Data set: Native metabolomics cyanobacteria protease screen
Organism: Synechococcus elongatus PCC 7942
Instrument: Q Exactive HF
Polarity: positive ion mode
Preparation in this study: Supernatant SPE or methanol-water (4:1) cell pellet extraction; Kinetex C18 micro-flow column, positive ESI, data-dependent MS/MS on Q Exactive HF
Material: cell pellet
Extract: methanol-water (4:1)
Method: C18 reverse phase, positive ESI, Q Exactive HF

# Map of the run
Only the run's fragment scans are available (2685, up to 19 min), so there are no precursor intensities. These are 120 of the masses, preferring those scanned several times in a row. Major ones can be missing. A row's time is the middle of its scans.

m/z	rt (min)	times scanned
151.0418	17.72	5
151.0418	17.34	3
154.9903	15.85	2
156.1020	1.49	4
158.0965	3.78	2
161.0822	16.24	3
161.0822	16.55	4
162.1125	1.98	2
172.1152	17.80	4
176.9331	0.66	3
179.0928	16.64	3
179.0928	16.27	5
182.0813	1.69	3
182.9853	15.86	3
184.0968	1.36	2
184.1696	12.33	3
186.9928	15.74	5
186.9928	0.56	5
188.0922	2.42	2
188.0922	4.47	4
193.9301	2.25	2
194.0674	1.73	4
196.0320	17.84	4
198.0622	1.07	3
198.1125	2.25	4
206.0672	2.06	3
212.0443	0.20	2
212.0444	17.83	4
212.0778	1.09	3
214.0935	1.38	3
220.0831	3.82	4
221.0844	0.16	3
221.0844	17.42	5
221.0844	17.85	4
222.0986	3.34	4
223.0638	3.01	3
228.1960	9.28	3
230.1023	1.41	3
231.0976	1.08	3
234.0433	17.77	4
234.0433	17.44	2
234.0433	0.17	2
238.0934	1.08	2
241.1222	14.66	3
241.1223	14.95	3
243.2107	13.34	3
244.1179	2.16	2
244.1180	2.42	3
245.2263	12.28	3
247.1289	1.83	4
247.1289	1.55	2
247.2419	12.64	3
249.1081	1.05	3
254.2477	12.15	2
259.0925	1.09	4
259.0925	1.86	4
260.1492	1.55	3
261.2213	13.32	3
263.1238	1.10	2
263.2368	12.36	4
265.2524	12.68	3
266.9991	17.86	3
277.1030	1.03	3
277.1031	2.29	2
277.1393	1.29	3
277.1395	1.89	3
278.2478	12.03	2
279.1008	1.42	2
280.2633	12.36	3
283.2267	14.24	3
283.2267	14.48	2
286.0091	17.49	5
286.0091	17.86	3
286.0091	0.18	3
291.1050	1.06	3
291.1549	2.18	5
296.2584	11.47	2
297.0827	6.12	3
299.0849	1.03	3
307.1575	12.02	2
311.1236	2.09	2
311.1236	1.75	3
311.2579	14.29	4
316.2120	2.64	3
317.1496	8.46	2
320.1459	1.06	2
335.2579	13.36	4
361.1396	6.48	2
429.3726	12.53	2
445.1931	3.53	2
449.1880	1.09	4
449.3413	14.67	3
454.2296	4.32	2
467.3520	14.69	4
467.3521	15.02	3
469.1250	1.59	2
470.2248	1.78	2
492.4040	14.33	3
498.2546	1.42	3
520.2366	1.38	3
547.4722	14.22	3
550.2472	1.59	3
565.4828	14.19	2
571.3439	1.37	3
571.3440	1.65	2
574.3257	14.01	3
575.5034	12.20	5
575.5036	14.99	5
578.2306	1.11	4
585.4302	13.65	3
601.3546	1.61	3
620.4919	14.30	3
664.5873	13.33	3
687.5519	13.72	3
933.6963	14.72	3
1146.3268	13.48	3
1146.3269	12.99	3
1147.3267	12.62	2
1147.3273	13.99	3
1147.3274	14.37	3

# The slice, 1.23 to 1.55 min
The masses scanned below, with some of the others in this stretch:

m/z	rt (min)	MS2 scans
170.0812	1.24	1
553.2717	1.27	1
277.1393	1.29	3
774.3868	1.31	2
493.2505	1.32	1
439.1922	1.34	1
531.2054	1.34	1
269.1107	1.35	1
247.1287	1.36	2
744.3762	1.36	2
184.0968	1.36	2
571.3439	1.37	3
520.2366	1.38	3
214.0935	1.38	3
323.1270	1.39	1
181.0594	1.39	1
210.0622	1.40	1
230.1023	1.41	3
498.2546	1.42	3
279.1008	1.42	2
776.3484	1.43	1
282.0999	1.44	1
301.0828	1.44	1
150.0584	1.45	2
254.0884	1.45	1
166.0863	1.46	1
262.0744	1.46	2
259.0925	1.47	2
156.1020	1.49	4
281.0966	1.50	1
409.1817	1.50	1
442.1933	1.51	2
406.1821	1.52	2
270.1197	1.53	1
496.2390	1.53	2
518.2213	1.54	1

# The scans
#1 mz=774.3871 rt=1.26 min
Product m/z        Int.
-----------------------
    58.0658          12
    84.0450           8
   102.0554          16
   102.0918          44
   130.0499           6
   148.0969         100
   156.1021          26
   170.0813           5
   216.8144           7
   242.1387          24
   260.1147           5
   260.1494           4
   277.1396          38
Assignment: Low-mass fragments fit 156.1021 C8H14NO2+, 148.0969 C6H14NO3+, 130.0499 C5H8NO3+, 102.0918 C5H12NO+, 102.0554 C4H8NO2+, 84.0450 C4H6NO+, 58.0658 C3H8N+. No confident formula. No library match.

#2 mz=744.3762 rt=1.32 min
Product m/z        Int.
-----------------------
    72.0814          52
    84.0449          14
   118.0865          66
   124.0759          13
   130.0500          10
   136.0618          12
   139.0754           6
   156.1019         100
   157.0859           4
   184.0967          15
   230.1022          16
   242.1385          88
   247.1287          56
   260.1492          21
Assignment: Low-mass fragments fit 156.1019 C8H14NO2+, 136.0618 C5H6N5+, 130.0500 C5H8NO3+, 124.0759 C7H10NO+, 118.0865 C5H12NO2+, 84.0449 C4H6NO+, 72.0814 C4H10N+. Formula candidates: C31H58N3O17+, score 0.09. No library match.

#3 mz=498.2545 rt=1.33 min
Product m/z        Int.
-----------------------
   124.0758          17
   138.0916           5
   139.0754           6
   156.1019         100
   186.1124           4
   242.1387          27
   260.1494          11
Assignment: Formula candidates: C21H40NO12+, score 0.89. If C21H40NO12+: peaks explained: 260.1494 C12H22NO5+, 242.1387 C12H20NO4+, 186.1124 C9H16NO3+, 156.1019 C8H14NO2+, 139.0754 C8H11O2+. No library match.

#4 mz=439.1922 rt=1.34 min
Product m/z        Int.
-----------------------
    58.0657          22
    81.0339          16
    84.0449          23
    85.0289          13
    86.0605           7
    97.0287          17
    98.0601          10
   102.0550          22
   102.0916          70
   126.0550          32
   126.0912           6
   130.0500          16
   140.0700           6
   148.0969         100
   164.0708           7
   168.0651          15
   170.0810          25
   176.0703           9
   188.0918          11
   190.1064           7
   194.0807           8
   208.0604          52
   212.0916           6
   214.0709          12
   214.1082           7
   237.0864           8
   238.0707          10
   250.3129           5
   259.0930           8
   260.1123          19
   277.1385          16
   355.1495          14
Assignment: Tentative composition C17H31N2O11+. (p = 0.54).
Fragment ions:
58.0657: C3H8N+
81.0339: C5H5O+
84.0449: C4H6NO+
85.0289: C4H5O2+
86.0605: C4H8NO+
97.0287: C5H5O2+
98.0601: C5H8NO+
102.0550: C4H8NO2+
102.0916: C5H12NO+
126.0550: C6H8NO2+
126.0912: C7H12NO+
130.0500: C5H8NO3+
140.0700: C7H10NO2+
148.0969: C6H14NO3+
164.0708: C9H10NO2+
168.0651: C8H10NO3+
170.0810: C8H12NO3+
176.0703: C10H10NO2+
188.0918: C8H14NO4+
194.0807: C10H12NO3+
208.0604: C10H10NO4+
212.0916: C10H14NO4+
214.0709: C9H12NO5+
214.1082: C10H16NO4+
238.0707: C11H12NO5+
259.0930: C10H15N2O6+
355.1495: C16H23N2O7+
Structure candidates for C17H30N2O11 [M+H]+, most likely first:
COC1OC(CO)C(OC2OC(CO)C(O)C(O)C2NC(C)=O)C(O)C1NC(C)=O: 20%
COC1C(CO)OC(OC2C(CO)OC(O)C(NC(C)=O)C2O)C(NC(C)=O)C1O: 7%
not listed: 73%

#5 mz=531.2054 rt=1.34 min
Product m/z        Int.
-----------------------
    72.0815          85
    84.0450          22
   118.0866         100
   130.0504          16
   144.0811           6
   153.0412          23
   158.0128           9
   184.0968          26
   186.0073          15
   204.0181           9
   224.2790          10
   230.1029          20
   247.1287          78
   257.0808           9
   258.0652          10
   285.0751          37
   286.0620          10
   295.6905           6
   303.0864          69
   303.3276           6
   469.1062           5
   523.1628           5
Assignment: Low-mass fragments fit 144.0811 C10H10N+, 130.0504 C5H8NO3+, 118.0866 C5H12NO2+, 84.0450 C4H6NO+. Commonly read as 84.0450 (glutamate or glutamine fragment), though other structures fit. No confident formula. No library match.

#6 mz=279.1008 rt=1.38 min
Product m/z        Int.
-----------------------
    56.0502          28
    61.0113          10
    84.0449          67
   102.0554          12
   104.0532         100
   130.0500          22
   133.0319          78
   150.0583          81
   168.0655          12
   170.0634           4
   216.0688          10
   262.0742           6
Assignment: gamma-Glutamylmethionine, C10H18N2O5S, [M+H]+, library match (level 2). SMILES CSCCC(N=C(O)CCC(N)C(=O)O)C(=O)O. Belongs to Organic acids and derivatives / Carboxylic acids and derivatives.
Fragment ions:
56.0502: C3H6N+
61.0113: C2H5S+
84.0449: C4H6NO+
102.0554: C4H8NO2+ from *CCC(N)C(=O)O
104.0532: C4H10NS+
130.0500: C5H8NO3+
133.0319: C5H9O2S+ from *C(CCSC)C(=O)O
150.0583: C5H12NO2S+
168.0655: C8H10NO3+
170.0634: C8H12NOS+
216.0688: C9H14NO3S+ (loss of CH5NO2)
262.0742: C10H16NO5S+ (loss of NH3)

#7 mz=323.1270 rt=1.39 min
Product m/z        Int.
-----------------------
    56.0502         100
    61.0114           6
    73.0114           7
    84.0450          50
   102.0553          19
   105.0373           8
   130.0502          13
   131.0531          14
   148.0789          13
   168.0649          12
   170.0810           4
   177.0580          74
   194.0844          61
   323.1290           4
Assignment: Ion C12H23N2O6S+, likely [M+H]+ of C12H22N2O6S; structure open. (p = 0.99). Class: Carboxylic acids and derivatives.
Fragment ions:
56.0502: C3H6N+
61.0114: C2H5S+
73.0114: C3H5S+
84.0450: C4H6NO+
102.0553: C4H8NO2+
105.0373: C4H9OS+
130.0502: C5H8NO3+
131.0531: C6H11OS+
148.0789: C6H14NOS+
168.0649: C8H10NO3+
170.0810: C8H12NO3+
177.0580: C7H13O3S+
194.0844: C7H16NO3S+
323.1290: precursor
Structure candidates for C12H22N2O6S [M+H]+, most likely first:
NC(CCC(=O)NC(CCSCCCO)C(=O)O)C(=O)O (in silico): 19%
not listed: 81%

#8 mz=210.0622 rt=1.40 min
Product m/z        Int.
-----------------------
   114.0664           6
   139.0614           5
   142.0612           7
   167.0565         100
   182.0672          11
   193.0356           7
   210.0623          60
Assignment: Ion C7H8N5O3+, likely [M+H]+ of C7H7N5O3; structure open. (p = 0.98). Class: Pteridines and derivatives.
Fragment ions:
114.0664: C4H8N3O+ (loss of C3N2O2)
139.0614: C5H7N4O+ (loss of C2HNO2)
142.0612: C5H8N3O2+ (loss of C2N2O)
167.0565: C6H7N4O2+ (loss of HNCO)
182.0672: C6H8N5O2+ (loss of CO)
193.0356: C7H5N4O3+ (loss of NH3)
210.0623: precursor

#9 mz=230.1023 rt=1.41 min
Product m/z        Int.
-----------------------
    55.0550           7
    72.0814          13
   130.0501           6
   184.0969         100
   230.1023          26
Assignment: Ion C10H16NO5+, likely [M+H]+ of C10H15NO5; structure open. (p = 0.82). Class: Carboxylic acids and derivatives.
Fragment ions:
55.0550: C4H7+
72.0814: C4H10N+
130.0501: C5H8NO3+
184.0969: C9H14NO3+ (loss of CH2O2)
230.1023: precursor
Structure candidates for C10H15NO5 [M+H]+, most likely first:
CC(C)C(C(=O)O)N1C(=O)CCC1C(=O)O (in silico): 16%
CC(C)C(C(=O)O)N1CC(C(=O)O)CC1=O: 5%
not listed: 79%

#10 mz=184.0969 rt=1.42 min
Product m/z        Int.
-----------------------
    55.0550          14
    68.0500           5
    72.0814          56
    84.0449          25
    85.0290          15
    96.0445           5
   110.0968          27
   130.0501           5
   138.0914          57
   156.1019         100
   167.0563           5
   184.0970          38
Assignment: Composition C9H14NO3+; not identified further. (p = 1.00). Class: Carboxylic acids and derivatives. May be an in-source fragment.
Fragment ions:
55.0550: C4H7+
68.0500: C4H6N+
72.0814: C4H10N+
84.0449: C4H6NO+
85.0290: C4H5O2+ (loss of C5H9NO)
96.0445: C5H6NO+ (loss of C4H8O2)
110.0968: C7H12N+ (loss of C2H2O3)
130.0501: C5H8NO3+ (loss of C4H6)
138.0914: C8H12NO+ (loss of CH2O2)
156.1019: C8H14NO2+ (loss of CO)
184.0970: precursor

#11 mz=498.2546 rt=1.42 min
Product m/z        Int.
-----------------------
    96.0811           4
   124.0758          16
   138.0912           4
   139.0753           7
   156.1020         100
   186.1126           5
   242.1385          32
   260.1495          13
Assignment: Precursor ion composition C21H40NO12+; no structure assigned.
Fragment ions:
139.0753: C8H11O2+
156.1020: C8H14NO2+
186.1126: C9H16NO3+
242.1385: C12H20NO4+
260.1495: C12H22NO5+

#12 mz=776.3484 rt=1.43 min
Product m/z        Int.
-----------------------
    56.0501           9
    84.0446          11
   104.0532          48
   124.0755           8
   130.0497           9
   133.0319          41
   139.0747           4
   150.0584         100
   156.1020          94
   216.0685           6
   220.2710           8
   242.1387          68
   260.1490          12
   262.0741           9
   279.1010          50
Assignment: Low-mass fragments fit 156.1020 C8H14NO2+, 130.0497 C5H8NO3+, 124.0755 C7H10NO+, 84.0446 C4H6NO+. No confident formula. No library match.

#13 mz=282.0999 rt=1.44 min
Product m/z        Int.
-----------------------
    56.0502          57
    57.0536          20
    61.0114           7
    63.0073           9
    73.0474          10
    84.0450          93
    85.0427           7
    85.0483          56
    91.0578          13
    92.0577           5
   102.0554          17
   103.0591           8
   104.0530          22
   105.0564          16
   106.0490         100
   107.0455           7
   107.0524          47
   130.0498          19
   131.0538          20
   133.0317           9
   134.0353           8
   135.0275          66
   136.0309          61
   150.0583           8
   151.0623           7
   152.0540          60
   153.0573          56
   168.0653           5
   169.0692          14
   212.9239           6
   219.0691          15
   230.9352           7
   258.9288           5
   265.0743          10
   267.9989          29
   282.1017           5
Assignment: Neutral losses: NH3 to 265.0743, C5H7NO3 to 153.0573. Low-mass fragments fit 130.0498 C5H8NO3+, 102.0554 C4H8NO2+, 84.0450 C4H6NO+. Commonly read as 84.0450 (glutamate or glutamine fragment), though other structures fit. No confident formula. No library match.

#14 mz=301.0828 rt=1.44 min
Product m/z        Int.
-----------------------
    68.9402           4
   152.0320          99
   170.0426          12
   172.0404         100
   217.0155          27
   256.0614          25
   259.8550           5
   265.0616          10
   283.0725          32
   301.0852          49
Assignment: Elutes with scan 6, and the two masses fit one molecule, C10H18N2O5S, as [M+H]+ there and [M+Na]+ here. Tentatively gamma-Glutamylmethionine, CSCCC(NC(=O)CCC(N)C(=O)O)C(=O)O (C10H18N2O5S, [M+Na]+). (p = 0.62). Class: Carboxylic acids and derivatives.
Fragment ions:
152.0320: C5H7NNaO3+
170.0426: C5H9NNaO4+
172.0404: C5H11NNaO2S+
217.0155: C6H10NaO5S+ (loss of C4H8N2)
256.0614: C9H15NNaO4S+ (loss of CH3NO)
283.0725: C10H16N2NaO4S+ (loss of H2O)
301.0852: precursor
Structure candidates for C10H18N2O5S [M+Na]+, most likely first:
gamma-Glutamylmethionine, CSCCC(NC(=O)CCC(N)C(=O)O)C(=O)O: 62%
not listed: 38%

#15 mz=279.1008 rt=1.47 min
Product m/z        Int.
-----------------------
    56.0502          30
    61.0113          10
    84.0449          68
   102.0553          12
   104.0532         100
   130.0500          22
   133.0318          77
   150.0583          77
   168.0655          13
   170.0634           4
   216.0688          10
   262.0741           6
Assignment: [M+H]+, C10H18N2O5S, CSCCC(N=C(O)CCC(N)C(=O)O)C(=O)O, gamma-Glutamylmethionine [level 2]. (Carboxylic acids and derivatives).
Fragment ions:
56.0502: C3H6N+
61.0113: C2H5S+
84.0449: C4H6NO+
102.0553: C4H8NO2+ from *CCC(N)C(=O)O
104.0532: C4H10NS+
130.0500: C5H8NO3+
133.0318: C5H9O2S+ from *C(CCSC)C(=O)O
150.0583: C5H12NO2S+
168.0655: C8H10NO3+
170.0634: C8H12NOS+
216.0688: C9H14NO3S+ (loss of CH5NO2)
262.0741: C10H16NO5S+ (loss of NH3)

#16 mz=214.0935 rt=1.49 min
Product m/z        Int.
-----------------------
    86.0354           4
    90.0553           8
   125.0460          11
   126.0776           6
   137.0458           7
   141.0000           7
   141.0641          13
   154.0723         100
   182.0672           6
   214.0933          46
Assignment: Ion C7H12N5O3+, likely [M+H]+ of C7H11N5O3; structure open. (p = 0.99). Class: Carboxylic acids and derivatives.
Fragment ions:
90.0553: C3H8NO2+
125.0460: C4H5N4O+ (loss of C3H7NO2)
137.0458: C5H5N4O+ (loss of C2H7NO2)
154.0723: C5H8N5O+ (loss of C2H4O2)
182.0672: C6H8N5O2+ (loss of CH4O)
214.0933: precursor
Structure candidates for C7H11N5O3 [M+H]+, most likely first:
COC(=O)CNc1nc(N)[nH]c(=O)c1N (in silico): 18%
not listed: 82%

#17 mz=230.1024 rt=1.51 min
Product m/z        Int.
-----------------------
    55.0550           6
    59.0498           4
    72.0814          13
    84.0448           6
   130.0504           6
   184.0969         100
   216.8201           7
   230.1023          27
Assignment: Composition C10H16NO5+; not identified further. (p = 1.00). Class: Carboxylic acids and derivatives.
Fragment ions:
55.0550: C4H7+
59.0498: C3H7O+
72.0814: C4H10N+
84.0448: C4H6NO+
130.0504: C5H8NO3+
184.0969: C9H14NO3+ (loss of CH2O2)
230.1023: precursor

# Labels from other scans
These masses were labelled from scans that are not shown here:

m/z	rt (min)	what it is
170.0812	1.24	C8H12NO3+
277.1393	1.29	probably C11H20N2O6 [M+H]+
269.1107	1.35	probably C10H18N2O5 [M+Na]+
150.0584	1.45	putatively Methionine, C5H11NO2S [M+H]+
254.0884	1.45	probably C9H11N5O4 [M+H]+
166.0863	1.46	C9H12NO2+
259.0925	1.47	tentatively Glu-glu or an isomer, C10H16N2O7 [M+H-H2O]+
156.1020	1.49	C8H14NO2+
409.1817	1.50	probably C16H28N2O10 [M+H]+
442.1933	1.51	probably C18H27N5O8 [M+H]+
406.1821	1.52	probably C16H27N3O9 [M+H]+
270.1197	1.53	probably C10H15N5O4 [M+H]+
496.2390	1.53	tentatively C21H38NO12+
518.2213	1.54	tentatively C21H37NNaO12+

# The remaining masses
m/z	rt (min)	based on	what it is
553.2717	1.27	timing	probably [2M+H]+ of the molecule that gives 277.1393 (C11H20N2O6)
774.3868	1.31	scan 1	unassigned
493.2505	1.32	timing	probably [2M+H]+ of the molecule that gives 269.1107 (C10H18N2O5)
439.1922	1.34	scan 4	tentatively C17H31N2O11+
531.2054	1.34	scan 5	unassigned
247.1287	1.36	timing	probably [M+NH4]+ of the molecule that gives 230.1023 (C10H15NO5)
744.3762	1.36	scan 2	unassigned
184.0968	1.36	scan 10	C9H14NO3+
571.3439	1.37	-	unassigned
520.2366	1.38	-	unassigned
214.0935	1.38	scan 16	probably C7H11N5O3 [M+H]+
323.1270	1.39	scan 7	probably C12H22N2O6S [M+H]+
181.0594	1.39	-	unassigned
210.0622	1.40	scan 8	probably C7H7N5O3 [M+H]+
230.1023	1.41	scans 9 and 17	probably C10H15NO5 [M+H]+
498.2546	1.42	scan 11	C21H40NO12+
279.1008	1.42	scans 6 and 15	putatively gamma-Glutamylmethionine, C10H18N2O5S [M+H]+
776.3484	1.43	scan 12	unassigned
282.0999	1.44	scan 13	unassigned
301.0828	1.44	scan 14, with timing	probably [M+Na]+ of the molecule that gives 279.1008 (putatively gamma-Glutamylmethionine)
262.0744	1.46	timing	probably [M+H-NH3]+ of the molecule that gives 279.1008 (putatively gamma-Glutamylmethionine)
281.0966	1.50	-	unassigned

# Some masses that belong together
- At 1.29 min, 2 masses probably come from one molecule, C11H20N2O6: 277.1393 [M+H]+ and 553.2717 [2M+H]+.
- At 1.35 min, 2 masses probably come from one molecule, C10H18N2O5: 269.1107 [M+Na]+ and 493.2505 [2M+H]+.
- At 1.41 min, 2 masses probably come from one molecule, C10H15NO5: 230.1023 [M+H]+ and 247.1287 [M+NH4]+.
- At 1.42 min, 3 masses probably come from one molecule, putatively gamma-Glutamylmethionine (C10H18N2O5S): 279.1008 [M+H]+, 301.0828 [M+Na]+ and 262.0744 [M+H-NH3]+.